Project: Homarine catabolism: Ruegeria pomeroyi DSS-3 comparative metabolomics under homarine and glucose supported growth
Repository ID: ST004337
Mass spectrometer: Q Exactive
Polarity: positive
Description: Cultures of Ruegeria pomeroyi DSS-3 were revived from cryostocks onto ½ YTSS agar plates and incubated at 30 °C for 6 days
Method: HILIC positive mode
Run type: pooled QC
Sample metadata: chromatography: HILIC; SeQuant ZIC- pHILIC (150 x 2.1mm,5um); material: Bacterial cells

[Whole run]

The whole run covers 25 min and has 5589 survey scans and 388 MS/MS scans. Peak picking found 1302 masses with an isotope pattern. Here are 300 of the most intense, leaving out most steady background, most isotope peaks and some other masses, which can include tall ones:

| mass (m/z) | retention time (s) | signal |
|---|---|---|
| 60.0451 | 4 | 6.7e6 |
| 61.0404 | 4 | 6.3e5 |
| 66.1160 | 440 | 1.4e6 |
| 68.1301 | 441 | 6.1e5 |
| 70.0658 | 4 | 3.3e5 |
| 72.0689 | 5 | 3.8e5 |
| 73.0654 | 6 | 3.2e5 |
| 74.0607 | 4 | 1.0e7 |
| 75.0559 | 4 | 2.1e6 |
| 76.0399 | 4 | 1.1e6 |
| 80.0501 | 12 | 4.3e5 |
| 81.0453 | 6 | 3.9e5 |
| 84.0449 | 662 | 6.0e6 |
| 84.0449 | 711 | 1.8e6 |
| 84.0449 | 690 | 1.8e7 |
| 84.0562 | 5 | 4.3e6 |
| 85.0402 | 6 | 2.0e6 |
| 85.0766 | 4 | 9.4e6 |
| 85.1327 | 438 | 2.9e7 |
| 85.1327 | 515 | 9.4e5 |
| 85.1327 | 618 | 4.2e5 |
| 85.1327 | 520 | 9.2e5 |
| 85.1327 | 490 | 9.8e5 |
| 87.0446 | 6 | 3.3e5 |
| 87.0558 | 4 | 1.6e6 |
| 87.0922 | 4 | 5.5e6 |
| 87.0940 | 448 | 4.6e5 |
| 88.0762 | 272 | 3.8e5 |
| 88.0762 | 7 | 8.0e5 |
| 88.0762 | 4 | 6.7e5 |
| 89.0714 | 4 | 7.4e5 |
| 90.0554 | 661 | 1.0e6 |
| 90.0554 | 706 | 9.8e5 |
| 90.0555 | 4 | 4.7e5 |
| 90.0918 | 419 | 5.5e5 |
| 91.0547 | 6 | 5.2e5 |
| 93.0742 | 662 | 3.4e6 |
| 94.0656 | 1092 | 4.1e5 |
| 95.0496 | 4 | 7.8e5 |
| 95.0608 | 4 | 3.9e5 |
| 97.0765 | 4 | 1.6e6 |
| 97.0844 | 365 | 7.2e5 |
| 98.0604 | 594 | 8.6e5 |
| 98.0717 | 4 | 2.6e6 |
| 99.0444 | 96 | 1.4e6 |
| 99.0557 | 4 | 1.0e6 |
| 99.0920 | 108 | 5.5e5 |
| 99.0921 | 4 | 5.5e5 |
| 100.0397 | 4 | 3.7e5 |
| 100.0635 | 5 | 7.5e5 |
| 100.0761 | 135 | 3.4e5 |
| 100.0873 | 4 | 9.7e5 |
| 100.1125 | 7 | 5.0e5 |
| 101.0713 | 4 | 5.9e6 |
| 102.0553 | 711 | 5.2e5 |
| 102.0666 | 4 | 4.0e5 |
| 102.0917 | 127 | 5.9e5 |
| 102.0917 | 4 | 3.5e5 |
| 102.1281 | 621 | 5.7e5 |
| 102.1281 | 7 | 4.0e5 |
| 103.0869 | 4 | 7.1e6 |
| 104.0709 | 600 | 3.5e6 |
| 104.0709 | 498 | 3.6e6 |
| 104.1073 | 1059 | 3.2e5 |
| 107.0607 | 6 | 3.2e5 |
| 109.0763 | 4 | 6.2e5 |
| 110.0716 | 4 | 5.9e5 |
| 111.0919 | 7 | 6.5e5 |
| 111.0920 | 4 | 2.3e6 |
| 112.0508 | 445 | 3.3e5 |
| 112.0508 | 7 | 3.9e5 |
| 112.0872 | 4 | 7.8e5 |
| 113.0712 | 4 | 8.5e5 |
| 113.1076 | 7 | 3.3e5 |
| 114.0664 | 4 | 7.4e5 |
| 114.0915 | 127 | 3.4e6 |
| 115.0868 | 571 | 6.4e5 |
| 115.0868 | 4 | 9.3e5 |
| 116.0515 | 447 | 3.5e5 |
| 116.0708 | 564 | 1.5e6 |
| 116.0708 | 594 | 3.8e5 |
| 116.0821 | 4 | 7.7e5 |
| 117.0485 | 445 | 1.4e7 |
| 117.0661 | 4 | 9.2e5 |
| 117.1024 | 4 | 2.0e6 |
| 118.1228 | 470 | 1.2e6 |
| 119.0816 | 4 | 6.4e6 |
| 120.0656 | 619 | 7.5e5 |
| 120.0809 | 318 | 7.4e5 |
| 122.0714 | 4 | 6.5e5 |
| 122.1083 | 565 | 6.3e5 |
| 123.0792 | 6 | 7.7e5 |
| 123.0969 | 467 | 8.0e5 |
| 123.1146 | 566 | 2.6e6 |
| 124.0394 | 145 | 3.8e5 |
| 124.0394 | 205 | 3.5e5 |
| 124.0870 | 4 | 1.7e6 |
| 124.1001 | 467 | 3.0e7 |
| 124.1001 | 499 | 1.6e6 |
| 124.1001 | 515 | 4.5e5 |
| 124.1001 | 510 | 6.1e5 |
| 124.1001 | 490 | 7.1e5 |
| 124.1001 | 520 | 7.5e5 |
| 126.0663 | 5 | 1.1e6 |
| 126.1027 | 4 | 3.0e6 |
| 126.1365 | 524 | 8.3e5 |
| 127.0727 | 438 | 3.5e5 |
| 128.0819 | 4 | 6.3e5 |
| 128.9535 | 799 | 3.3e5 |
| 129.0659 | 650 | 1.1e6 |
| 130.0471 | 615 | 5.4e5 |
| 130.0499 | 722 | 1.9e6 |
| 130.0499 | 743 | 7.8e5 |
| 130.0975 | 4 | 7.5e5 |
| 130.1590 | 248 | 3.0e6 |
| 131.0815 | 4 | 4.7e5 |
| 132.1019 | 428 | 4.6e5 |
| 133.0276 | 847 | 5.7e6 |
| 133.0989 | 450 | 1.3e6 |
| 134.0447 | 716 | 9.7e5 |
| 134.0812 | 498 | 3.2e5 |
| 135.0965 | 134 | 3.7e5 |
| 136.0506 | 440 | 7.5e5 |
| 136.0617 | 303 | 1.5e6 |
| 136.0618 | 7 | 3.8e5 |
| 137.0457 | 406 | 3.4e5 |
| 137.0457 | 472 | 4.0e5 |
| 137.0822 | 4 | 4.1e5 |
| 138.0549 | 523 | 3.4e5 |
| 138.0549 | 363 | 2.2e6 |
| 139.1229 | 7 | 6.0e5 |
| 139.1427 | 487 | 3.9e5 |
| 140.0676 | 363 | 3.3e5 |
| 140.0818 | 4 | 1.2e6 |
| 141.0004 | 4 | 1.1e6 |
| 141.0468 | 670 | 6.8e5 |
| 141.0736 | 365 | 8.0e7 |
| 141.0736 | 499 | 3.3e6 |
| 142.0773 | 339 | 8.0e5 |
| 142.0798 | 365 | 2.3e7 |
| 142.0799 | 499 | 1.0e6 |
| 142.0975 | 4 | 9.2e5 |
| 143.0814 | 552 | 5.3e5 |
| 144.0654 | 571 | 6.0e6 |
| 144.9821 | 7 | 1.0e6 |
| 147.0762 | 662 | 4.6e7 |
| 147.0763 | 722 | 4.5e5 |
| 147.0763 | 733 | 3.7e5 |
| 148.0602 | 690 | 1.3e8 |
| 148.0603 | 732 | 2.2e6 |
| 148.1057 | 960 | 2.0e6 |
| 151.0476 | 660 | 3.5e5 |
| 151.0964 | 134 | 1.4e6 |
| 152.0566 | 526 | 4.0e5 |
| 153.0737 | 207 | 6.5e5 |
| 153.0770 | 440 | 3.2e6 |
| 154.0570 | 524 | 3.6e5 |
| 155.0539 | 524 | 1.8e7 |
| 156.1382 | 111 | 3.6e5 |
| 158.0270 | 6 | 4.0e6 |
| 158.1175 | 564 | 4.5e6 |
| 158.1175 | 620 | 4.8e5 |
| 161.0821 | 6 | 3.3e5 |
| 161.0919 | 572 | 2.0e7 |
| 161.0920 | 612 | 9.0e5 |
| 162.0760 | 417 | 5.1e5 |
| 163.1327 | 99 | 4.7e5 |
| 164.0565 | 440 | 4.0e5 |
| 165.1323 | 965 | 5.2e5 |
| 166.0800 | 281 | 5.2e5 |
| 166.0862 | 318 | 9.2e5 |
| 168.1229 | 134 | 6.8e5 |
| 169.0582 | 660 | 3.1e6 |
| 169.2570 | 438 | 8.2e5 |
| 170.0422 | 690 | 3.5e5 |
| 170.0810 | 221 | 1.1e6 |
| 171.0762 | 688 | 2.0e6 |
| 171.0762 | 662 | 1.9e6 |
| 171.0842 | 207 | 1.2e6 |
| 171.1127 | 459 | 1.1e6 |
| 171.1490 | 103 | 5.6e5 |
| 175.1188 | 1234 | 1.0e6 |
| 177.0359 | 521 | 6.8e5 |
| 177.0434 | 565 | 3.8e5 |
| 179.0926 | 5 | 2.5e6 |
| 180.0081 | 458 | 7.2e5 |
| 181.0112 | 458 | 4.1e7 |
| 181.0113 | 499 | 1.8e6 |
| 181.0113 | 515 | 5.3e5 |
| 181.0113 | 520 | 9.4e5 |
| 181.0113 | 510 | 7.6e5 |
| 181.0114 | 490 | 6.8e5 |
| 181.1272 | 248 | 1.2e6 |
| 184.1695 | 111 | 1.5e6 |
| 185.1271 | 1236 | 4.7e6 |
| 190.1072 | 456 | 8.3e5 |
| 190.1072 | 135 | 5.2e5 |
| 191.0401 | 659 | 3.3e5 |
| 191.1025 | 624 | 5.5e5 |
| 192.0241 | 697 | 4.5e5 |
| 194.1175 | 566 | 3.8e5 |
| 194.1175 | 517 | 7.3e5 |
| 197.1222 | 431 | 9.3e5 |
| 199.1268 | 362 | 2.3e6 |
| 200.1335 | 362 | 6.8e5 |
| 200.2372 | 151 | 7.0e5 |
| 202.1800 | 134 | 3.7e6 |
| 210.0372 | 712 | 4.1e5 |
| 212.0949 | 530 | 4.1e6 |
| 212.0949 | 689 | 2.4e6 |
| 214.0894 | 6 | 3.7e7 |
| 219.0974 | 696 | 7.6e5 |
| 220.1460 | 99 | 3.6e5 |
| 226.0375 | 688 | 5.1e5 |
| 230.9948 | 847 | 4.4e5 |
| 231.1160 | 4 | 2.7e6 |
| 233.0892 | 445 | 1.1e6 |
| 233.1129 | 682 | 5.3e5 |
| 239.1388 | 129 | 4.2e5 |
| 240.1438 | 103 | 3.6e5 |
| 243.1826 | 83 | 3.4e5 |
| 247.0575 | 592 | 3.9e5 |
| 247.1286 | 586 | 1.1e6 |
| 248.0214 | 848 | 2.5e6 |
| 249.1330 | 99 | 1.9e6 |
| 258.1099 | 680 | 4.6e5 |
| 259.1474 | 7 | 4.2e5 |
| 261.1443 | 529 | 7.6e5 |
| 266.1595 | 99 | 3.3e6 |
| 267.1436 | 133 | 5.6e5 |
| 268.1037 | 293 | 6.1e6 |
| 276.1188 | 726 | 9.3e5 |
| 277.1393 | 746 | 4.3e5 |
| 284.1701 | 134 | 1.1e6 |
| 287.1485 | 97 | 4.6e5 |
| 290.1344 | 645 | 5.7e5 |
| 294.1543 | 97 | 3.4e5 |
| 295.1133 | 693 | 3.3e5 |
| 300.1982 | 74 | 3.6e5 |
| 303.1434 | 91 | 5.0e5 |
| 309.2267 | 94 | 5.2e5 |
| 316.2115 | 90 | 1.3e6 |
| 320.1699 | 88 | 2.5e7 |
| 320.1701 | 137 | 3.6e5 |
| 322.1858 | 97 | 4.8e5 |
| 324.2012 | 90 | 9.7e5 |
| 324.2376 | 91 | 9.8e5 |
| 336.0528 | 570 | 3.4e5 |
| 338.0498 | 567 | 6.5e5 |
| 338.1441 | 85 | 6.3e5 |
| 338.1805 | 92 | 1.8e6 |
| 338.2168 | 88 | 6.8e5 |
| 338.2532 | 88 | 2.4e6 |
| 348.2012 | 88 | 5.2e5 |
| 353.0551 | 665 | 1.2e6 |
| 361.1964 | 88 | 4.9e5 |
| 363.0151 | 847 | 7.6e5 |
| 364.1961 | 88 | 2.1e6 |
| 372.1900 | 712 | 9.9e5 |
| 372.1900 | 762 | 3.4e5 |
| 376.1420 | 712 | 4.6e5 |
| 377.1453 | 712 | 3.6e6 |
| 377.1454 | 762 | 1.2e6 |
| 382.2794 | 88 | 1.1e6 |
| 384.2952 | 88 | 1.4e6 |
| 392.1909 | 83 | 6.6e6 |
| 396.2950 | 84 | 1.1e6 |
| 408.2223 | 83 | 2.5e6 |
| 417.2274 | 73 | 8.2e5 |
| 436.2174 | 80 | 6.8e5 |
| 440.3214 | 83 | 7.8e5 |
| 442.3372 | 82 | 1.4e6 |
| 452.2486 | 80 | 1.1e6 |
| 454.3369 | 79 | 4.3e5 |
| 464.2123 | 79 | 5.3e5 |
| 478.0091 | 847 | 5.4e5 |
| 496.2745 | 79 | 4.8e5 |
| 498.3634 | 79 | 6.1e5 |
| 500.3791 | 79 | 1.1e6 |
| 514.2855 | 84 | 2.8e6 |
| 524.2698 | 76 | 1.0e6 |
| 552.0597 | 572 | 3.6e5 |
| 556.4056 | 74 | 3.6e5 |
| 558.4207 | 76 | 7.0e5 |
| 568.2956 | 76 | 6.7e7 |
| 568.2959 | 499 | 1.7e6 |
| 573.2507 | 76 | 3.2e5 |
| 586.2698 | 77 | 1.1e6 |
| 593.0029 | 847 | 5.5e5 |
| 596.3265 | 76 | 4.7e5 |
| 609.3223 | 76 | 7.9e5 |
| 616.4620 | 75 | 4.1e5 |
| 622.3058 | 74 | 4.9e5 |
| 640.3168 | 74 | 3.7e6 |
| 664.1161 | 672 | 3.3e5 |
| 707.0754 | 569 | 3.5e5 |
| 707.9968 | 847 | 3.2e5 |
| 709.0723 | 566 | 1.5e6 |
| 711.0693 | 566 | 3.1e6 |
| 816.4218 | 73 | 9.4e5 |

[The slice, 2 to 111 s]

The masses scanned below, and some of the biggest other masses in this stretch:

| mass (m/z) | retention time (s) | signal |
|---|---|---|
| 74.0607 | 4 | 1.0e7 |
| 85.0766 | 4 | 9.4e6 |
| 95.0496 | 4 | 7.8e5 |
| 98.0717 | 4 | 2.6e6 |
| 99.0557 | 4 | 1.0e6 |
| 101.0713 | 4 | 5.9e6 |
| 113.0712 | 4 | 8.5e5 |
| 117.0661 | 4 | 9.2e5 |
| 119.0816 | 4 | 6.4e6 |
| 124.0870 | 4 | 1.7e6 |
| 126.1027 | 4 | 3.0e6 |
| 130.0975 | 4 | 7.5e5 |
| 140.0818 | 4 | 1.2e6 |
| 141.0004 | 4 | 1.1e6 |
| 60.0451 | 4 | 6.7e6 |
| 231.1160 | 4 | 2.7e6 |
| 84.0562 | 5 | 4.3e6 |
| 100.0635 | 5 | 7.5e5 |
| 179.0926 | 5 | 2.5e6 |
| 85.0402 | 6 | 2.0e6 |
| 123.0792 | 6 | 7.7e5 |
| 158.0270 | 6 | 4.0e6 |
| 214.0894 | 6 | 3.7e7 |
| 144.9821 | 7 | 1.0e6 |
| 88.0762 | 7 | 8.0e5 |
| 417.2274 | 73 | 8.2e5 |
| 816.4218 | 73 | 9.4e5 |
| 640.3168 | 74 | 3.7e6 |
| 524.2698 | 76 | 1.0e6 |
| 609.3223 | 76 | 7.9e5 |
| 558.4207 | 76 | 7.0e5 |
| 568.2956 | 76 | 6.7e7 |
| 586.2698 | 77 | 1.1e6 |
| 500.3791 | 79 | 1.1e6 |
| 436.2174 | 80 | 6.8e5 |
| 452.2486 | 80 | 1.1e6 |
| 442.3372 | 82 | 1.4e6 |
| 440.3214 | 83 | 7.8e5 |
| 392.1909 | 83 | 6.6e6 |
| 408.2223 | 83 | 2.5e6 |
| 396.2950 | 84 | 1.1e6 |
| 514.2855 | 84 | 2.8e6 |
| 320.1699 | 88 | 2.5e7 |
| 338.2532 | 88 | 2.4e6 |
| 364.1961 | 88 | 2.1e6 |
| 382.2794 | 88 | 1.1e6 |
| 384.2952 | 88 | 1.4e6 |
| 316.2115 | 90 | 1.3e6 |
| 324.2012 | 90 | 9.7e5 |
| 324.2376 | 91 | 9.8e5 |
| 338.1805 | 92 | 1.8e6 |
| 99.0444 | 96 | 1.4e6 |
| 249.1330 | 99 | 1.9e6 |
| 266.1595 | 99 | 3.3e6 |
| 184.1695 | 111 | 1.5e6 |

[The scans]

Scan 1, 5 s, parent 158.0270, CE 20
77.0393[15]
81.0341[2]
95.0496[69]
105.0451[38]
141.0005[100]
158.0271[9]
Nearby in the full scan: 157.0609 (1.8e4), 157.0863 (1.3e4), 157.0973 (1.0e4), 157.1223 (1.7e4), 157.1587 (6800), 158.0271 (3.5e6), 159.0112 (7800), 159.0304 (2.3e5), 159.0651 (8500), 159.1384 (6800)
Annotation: Neutral formula C6H7NO2S ([M+H]+); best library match Benzenesulfonamide, SMILES N=S(=O)(O)c1ccccc1.
Peaks: 158.0271 C6H8NO2S+ precursor; 141.0005 C6H5O2S+ (loss of NH3); 95.0496 C6H7O+ (loss of HNOS); 81.0341 C5H5O+ (loss of CH3NOS); 77.0393 C6H5+ phenyl

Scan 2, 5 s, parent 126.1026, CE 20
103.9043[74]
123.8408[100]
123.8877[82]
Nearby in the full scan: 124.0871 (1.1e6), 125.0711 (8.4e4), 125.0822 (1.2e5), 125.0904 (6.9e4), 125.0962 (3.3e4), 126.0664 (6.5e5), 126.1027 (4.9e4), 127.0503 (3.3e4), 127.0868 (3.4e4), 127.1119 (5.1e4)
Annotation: Best ion formula, uncertain: C6H12N3+. The spectrum may be mixed.

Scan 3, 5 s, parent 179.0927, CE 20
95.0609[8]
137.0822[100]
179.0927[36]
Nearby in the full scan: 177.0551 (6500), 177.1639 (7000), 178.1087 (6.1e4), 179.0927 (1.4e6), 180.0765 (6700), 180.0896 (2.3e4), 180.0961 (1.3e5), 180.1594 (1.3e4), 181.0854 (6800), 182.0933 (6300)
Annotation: Ion C8H11N4O+, likely [M+H]+ of C8H10N4O; structure open. Confidence 0.91.
Peaks: 179.0927 C8H11N4O+ precursor; 137.0822 C6H9N4+ (loss of C2H2O); 95.0609 C5H7N2+ (loss of C3H4N2O)

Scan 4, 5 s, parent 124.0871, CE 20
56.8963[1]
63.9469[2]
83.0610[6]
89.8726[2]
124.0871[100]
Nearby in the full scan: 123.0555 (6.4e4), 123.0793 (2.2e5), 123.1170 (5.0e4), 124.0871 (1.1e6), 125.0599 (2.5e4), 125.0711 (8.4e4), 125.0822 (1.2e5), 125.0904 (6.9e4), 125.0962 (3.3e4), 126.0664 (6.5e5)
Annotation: The ion is C6H10N3+. A better scan would help confirm this. Confidence 0.98.
Peaks: 124.0871 C6H10N3+ precursor; 83.0610 C4H7N2+ (loss of C2H3N)

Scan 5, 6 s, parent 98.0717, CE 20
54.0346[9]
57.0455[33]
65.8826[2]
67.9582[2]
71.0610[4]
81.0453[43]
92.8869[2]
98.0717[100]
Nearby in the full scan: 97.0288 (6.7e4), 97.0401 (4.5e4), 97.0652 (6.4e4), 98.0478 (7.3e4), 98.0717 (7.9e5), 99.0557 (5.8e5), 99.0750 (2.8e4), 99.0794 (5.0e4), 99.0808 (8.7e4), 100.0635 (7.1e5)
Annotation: The ion is C4H8N3+. Confidence 1.00.
Peaks: 98.0717 C4H8N3+ precursor; 81.0453 C4H5N2+ (loss of NH3); 71.0610 C3H7N2+ (loss of HCN); 57.0455 C2H5N2+ (loss of C2H3N); 54.0346 C3H4N+ (loss of CH4N2)

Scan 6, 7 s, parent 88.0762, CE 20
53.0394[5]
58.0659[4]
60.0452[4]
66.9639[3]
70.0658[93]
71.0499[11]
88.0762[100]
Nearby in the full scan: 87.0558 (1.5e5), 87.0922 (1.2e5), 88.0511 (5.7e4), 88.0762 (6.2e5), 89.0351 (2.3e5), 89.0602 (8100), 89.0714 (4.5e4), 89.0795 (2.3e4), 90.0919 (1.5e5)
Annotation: Ion C4H10NO+, likely [M+H]+ of C4H9NO; structure open. Confidence 0.85.
Possible structures for C4H9NO [M+H]+ (probability): 3-aminobut-3-en-2-ol, C=C(N)C(C)O: 0.12; 1-aminobut-3-en-1-ol, C=CCC(N)O: 0.04; 2-methylazetidin-2-ol, CC1(O)CCN1: 0.04; other: 0.80
Peaks: 88.0762 C4H10NO+ precursor; 71.0499 C4H7O+ (loss of NH3); 70.0658 C4H8N+ (loss of H2O); 60.0452 C2H6NO+ (loss of C2H4); 58.0659 C3H8N+ (loss of CH2O); 53.0394 C4H5+ (loss of H2O + NH3)

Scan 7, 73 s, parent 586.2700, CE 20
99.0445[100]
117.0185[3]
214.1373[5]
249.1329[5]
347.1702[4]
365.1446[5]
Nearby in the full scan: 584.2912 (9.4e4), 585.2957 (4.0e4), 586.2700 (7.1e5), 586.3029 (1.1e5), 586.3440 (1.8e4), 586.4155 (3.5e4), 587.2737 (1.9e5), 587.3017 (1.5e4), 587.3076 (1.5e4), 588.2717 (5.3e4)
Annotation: Best ion formula, uncertain: C24H44NO15+. Confidence 0.51.
Peaks: 365.1446 C15H25O10+; 249.1329 C11H21O6+; 99.0445 C5H7O2+

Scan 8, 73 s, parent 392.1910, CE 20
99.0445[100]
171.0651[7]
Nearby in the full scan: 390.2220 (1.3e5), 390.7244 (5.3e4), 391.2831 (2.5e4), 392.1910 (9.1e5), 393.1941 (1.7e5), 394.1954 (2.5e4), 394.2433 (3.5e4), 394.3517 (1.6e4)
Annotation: Ion C17H30NO9+, likely [M+NH4]+ of C17H26O9; structure open. Confidence 0.95. Class: Carboxylic acids and derivatives.
Possible structures for C17H26O9 [M+NH4]+ (probability): C=CC(=O)OCCOCCOCCOCCOC(=O)CCOC(=O)C=C (in silico): 0.17; other: 0.83
Peaks: 171.0651 C8H11O4+; 99.0445 C5H7O2+

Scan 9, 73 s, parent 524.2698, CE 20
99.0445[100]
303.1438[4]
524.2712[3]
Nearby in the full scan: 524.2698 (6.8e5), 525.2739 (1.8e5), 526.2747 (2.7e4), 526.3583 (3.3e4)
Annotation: Ion C23H42NO12+; neutral C23H38O12, RDBE 5; structure open.
Peaks: 524.2712 C23H42NO12+ precursor; 303.1438 C14H23O7+; 99.0445 C5H7O2+

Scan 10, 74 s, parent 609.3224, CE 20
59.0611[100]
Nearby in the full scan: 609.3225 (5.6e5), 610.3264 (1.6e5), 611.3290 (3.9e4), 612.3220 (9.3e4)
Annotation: The ion is C27H49N2O13+. This ion alone may not settle the call. Confidence 0.95.
Peaks: 59.0611 C2H7N2+

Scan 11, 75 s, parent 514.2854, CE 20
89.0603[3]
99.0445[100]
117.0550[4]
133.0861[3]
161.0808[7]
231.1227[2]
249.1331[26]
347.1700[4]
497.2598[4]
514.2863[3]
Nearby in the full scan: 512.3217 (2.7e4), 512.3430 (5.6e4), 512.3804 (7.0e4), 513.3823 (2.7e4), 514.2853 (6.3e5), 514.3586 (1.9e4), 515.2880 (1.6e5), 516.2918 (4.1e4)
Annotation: Ion C22H44NO12+, likely [M+NH4]+ of C22H40O12; structure open. Confidence 0.95.
Possible structures for C22H40O12 [M+NH4]+ (probability): C=CC(=O)OCCOCCOCCOCCOCCOCCOCCOCCOCCC(=O)O: 0.06; O=C1CCOCCOCCOCCOCCOC(=O)CCOCCOCCOCCOCCO1 (in silico): 0.05; other: 0.89
Peaks: 514.2863 C22H44NO12+ precursor; 497.2598 C22H41O12+ (loss of NH3); 249.1331 C11H21O6+; 161.0808 C7H13O4+; 99.0445 C5H7O2+

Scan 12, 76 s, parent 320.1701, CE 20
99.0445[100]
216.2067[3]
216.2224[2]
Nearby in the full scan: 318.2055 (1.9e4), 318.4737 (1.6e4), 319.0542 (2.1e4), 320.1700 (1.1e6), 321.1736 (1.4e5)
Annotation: The ion is C14H26NO7+. Confidence 0.99.
Peaks: 99.0445 C5H7O2+

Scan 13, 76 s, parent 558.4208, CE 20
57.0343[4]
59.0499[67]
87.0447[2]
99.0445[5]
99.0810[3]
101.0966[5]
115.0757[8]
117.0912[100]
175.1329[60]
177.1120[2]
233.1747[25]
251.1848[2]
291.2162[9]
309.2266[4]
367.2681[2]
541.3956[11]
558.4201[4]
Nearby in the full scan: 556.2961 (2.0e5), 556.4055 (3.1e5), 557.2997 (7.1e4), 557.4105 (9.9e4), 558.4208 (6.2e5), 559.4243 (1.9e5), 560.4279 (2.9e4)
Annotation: [M+NH4]+ of C27H56O10, probably PPG (9), CC(O)COC(C)COC(C)COC(C)COC(C)COC(C)COC(C)COC(C)COC(C)CO. Confidence 0.86.
Possible structures for C27H56O10 [M+NH4]+ (probability): PPG (9), CC(O)COC(C)COC(C)COC(C)COC(C)COC(C)COC(C)COC(C)COC(C)CO: 0.86; other: 0.14
Peaks: 558.4201 C27H60NO10+ precursor; 541.3956 C27H57O10+ (loss of NH3); 233.1747 C12H25O4+; 175.1329 C9H19O3+; 117.0912 C6H13O2+; 115.0757 C6H11O2+; 101.0966 C6H13O+; 99.0445 C5H7O2+; 59.0499 C3H7O+

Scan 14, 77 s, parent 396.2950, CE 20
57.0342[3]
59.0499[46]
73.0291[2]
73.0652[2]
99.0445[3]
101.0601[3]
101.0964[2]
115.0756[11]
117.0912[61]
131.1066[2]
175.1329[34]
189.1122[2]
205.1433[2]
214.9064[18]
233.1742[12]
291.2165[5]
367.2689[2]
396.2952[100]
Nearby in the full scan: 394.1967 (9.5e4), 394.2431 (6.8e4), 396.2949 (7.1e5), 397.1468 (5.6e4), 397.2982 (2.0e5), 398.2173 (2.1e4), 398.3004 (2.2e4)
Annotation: Fragments with one fitting formula: 117.0912 C6H13O2+, 115.0756 C6H11O2+.

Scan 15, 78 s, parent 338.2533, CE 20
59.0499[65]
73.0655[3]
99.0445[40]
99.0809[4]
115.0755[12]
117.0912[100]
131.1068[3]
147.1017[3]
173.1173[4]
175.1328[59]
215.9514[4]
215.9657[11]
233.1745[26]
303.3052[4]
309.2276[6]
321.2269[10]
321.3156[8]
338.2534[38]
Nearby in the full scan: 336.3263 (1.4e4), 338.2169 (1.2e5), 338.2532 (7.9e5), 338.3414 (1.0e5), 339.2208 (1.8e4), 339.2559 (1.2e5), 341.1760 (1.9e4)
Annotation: Best ion formula, uncertain: C16H36NO6+. Confidence 0.76.
Peaks: 338.2534 C16H36NO6+ precursor; 309.2276 C15H33O6+ (loss of CH3N); 233.1745 C12H25O4+; 175.1328 C9H19O3+; 173.1173 C9H17O3+; 117.0912 C6H13O2+; 115.0755 C6H11O2+; 99.0445 C5H7O2+; 59.0499 C3H7O+

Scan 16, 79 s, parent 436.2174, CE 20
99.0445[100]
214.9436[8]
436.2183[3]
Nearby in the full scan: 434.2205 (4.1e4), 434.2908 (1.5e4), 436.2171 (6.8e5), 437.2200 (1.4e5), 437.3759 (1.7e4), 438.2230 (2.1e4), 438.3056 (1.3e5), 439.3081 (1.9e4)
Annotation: Fragments with one fitting formula: 99.0445 C5H7O2+. Tentative formulas, best first: C19H34NO10+ 0.71. If right, neutral C19H30O10, [M+NH4]+.

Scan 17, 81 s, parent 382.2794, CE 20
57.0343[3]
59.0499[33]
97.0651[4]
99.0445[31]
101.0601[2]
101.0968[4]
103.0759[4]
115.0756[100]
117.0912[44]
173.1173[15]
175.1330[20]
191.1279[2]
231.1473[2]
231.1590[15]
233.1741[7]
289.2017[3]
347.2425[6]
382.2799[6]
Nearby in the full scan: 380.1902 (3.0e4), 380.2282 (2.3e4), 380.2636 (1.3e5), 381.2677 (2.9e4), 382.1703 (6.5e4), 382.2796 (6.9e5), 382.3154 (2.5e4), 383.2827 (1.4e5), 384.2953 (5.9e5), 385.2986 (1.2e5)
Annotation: Ion C18H40NO7+, likely [M+NH4]+ of C18H36O7; structure open. Confidence 0.93. Class: Organooxygen compounds.
Peaks: 382.2799 C18H40NO7+ precursor; 175.1330 C9H19O3+; 173.1173 C9H17O3+; 117.0912 C6H13O2+; 115.0756 C6H11O2+; 101.0968 C6H13O+; 99.0445 C5H7O2+; 59.0499 C3H7O+

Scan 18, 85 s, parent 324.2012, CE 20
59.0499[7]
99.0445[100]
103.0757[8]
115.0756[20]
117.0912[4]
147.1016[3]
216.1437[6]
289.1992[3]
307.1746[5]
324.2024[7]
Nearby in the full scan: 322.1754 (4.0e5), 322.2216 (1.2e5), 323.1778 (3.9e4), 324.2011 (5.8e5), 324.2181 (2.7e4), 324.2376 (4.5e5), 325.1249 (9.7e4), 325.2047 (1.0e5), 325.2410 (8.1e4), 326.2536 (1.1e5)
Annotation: Ion C14H30NO7+, likely [M+NH4]+ of C14H26O7; structure open. Confidence 0.96.
Possible structures for C14H26O7 [M+NH4]+ (probability): C=CC(=O)OCCOCCOCCOCCOCCOC: 0.38; other: 0.62
Peaks: 324.2024 C14H30NO7+ precursor; 117.0912 C6H13O2+; 115.0756 C6H11O2+; 103.0757 C5H11O2+; 99.0445 C5H7O2+; 59.0499 C3H7O+

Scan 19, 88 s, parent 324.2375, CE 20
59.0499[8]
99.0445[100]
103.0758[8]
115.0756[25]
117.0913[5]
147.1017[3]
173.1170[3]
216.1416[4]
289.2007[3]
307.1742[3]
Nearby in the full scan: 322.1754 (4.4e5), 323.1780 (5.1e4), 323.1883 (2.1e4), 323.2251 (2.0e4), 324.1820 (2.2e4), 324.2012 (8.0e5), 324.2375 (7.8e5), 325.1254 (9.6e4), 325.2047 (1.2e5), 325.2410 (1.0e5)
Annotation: Ion C15H34NO6+, likely [M+NH4]+ of C15H30O6; structure open. Confidence 0.91.
Peaks: 117.0913 C6H13O2+; 115.0756 C6H11O2+; 103.0758 C5H11O2+; 99.0445 C5H7O2+; 59.0499 C3H7O+

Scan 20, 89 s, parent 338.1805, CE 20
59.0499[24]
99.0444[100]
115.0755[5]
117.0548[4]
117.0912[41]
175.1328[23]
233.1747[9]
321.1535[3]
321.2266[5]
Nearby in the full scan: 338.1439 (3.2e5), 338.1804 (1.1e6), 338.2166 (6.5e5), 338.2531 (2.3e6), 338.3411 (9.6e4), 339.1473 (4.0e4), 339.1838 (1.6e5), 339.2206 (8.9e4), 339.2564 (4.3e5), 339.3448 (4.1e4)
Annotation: Ion C14H28NO8+, likely [M+NH4]+ of C14H24O8; structure open. Confidence 0.96.
Peaks: 233.1747 C12H25O4+; 175.1328 C9H19O3+; 117.0912 C6H13O2+; 115.0755 C6H11O2+; 99.0444 C5H7O2+; 59.0499 C3H7O+

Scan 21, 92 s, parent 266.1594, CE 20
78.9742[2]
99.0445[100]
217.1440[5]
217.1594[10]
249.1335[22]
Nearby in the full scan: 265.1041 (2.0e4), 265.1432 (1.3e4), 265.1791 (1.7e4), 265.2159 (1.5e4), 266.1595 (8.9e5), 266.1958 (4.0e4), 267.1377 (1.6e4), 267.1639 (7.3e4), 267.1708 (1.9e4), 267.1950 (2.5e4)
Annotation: Best ion formula, uncertain: C11H24NO6+. Confidence 0.84.
Peaks: 249.1335 C11H21O6+ (loss of NH3); 99.0445 C5H7O2+

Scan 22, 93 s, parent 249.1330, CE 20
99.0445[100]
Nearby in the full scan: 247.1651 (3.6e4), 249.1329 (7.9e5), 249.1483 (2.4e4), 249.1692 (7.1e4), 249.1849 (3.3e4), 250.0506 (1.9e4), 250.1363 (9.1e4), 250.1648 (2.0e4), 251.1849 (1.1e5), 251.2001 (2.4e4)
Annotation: Appears at about the same time as scan 21, whose fragments include this mass, so it may be a piece formed before the scan. Without that clue: The ion is C11H21O6+. Confidence 1.00.
Peaks: 99.0445 C5H7O2+

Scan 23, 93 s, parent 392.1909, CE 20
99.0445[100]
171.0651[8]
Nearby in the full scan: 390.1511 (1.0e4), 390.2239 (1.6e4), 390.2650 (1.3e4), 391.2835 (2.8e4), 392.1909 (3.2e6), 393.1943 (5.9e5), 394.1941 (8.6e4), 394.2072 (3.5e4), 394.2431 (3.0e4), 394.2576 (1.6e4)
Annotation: Ion C17H30NO9+, likely [M+NH4]+ of C17H26O9; structure open. Confidence 0.95.
Possible structures for C17H26O9 [M+NH4]+ (probability): C=CC(=O)OCCOCCOCCOCCOC(=O)CCOC(=O)C=C (in silico): 0.17; other: 0.83
Peaks: 171.0651 C8H11O4+; 99.0445 C5H7O2+

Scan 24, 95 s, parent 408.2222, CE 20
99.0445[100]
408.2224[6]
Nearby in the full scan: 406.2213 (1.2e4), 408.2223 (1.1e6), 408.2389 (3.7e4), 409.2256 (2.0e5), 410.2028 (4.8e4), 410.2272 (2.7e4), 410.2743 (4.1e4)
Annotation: The ion is C18H34NO9+. Confidence 0.97.
Peaks: 408.2224 C18H34NO9+ precursor; 99.0445 C5H7O2+

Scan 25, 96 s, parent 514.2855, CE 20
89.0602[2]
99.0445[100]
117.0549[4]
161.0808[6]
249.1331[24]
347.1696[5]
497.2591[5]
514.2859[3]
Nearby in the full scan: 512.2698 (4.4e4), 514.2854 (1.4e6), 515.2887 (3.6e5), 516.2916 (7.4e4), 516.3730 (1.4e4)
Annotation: Ion C22H44NO12+, likely [M+NH4]+ of C22H40O12; structure open. Confidence 0.95.
Possible structures for C22H40O12 [M+NH4]+ (probability): C=CC(=O)OCCOCCOCCOCCOCCOCCOCCOCCOCCC(=O)O: 0.06; O=C1CCOCCOCCOCCOCCOC(=O)CCOCCOCCOCCOCCO1 (in silico): 0.05; other: 0.89
Peaks: 514.2859 C22H44NO12+ precursor; 497.2591 C22H41O12+ (loss of NH3); 249.1331 C11H21O6+; 161.0808 C7H13O4+; 99.0445 C5H7O2+

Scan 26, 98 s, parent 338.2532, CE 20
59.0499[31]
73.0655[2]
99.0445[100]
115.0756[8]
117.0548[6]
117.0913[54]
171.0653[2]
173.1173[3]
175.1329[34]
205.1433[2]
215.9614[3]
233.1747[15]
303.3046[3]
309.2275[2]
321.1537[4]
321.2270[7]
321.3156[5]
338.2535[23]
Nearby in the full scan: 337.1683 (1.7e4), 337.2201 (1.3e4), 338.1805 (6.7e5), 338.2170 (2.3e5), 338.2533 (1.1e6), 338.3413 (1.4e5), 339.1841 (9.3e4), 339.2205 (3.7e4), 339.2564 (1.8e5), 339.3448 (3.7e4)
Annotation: Best ion formula, uncertain: C16H36NO6+. Confidence 0.76.
Peaks: 338.2535 C16H36NO6+ precursor; 321.2270 C16H33O6+ (loss of NH3); 233.1747 C12H25O4+; 175.1329 C9H19O3+; 117.0913 C6H13O2+; 117.0548 C5H9O3+; 115.0756 C6H11O2+; 99.0445 C5H7O2+; 59.0499 C3H7O+

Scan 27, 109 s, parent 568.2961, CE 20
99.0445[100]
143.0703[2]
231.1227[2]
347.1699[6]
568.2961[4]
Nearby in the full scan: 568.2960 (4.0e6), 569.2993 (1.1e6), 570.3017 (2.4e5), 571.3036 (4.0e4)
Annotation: Ion C25H46NO13+, likely [M+NH4]+ of C25H42O13; structure open. Confidence 0.86.
Peaks: 568.2961 C25H46NO13+ precursor; 347.1699 C16H27O8+; 99.0445 C5H7O2+

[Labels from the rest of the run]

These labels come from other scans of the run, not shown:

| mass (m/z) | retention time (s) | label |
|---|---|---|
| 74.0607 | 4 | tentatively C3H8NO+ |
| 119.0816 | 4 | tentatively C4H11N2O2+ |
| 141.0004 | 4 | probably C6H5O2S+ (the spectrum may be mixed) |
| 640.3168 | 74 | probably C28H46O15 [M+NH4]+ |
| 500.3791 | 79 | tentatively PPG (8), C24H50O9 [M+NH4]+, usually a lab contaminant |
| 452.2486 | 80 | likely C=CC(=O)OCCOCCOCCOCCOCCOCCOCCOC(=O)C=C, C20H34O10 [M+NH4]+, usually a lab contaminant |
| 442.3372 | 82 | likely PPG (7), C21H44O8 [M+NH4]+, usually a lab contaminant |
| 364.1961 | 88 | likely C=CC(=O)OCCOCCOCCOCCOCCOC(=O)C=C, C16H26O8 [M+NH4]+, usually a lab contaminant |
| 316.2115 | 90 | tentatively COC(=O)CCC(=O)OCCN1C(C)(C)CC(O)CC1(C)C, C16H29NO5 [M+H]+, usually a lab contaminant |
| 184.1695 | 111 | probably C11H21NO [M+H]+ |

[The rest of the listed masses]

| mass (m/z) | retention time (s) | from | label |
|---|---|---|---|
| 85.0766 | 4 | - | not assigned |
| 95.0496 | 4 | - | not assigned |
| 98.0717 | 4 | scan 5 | C4H8N3+ |
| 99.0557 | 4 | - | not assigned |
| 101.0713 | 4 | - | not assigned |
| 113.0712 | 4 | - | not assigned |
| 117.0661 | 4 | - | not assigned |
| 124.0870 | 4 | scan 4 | probably C6H10N3+ |
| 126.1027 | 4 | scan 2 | tentatively C6H12N3+ (the spectrum may be mixed) |
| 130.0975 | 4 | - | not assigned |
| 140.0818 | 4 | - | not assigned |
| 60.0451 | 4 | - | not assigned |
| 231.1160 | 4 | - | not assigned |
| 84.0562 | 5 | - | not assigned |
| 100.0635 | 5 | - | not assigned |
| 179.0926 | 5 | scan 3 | probably C8H10N4O [M+H]+ |
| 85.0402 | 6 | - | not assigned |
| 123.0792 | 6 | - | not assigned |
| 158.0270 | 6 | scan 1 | putatively Benzenesulfonamide, C6H7NO2S [M+H]+ |
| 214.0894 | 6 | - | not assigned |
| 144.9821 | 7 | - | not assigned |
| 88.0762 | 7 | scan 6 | probably C4H9NO [M+H]+ |
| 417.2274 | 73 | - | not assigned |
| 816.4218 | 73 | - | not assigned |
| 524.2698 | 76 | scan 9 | C23H42NO12+, in a PEG-type series, so probably a contaminant |
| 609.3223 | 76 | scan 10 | probably C27H49N2O13+ |
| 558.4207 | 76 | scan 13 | likely PPG (9), C27H56O10 [M+NH4]+, usually a lab contaminant |
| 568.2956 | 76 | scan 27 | probably C25H42O13 [M+NH4]+, in a PEG-type series, so probably a contaminant |
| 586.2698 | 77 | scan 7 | tentatively C24H44NO15+ |
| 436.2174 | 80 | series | probably a PEG-type polymer or detergent, one of a series 44.026 Da apart in neutral mass |
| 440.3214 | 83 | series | probably a PEG-type polymer or detergent, one of a series 44.026 Da apart in neutral mass |
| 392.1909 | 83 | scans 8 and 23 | probably C17H26O9 [M+NH4]+, in a PEG-type series, so probably a contaminant |
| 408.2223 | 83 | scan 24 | C18H34NO9+, in a PEG-type series, so probably a contaminant |
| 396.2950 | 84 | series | probably a PEG-type polymer or detergent, one of a series 44.026 Da apart in neutral mass |
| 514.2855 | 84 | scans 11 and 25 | probably C22H40O12 [M+NH4]+, in a PEG-type series, so probably a contaminant |
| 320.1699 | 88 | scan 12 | C14H26NO7+, in a PEG-type series, so probably a contaminant |
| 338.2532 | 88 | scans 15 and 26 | tentatively C16H36NO6+, in a PEG-type series, so probably a contaminant |
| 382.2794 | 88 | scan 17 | probably C18H36O7 [M+NH4]+, in a PEG-type series, so probably a contaminant |
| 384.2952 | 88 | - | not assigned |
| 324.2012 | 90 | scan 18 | probably C14H26O7 [M+NH4]+ |
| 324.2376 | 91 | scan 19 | probably C15H30O6 [M+NH4]+ |
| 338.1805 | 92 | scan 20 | probably C14H24O8 [M+NH4]+, in a PEG-type series, so probably a contaminant |
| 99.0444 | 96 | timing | probably an in-source fragment of the molecule that gives 266.1595 (tentatively C11H24NO6+), in a PEG-type series, so probably a contaminant |
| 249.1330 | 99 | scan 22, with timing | C11H21O6+, probably an in-source fragment of the molecule that gives 266.1595 (tentatively C11H24NO6+), in a PEG-type series, so probably a contaminant |
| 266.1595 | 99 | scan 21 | tentatively C11H24NO6+, in a PEG-type series, so probably a contaminant |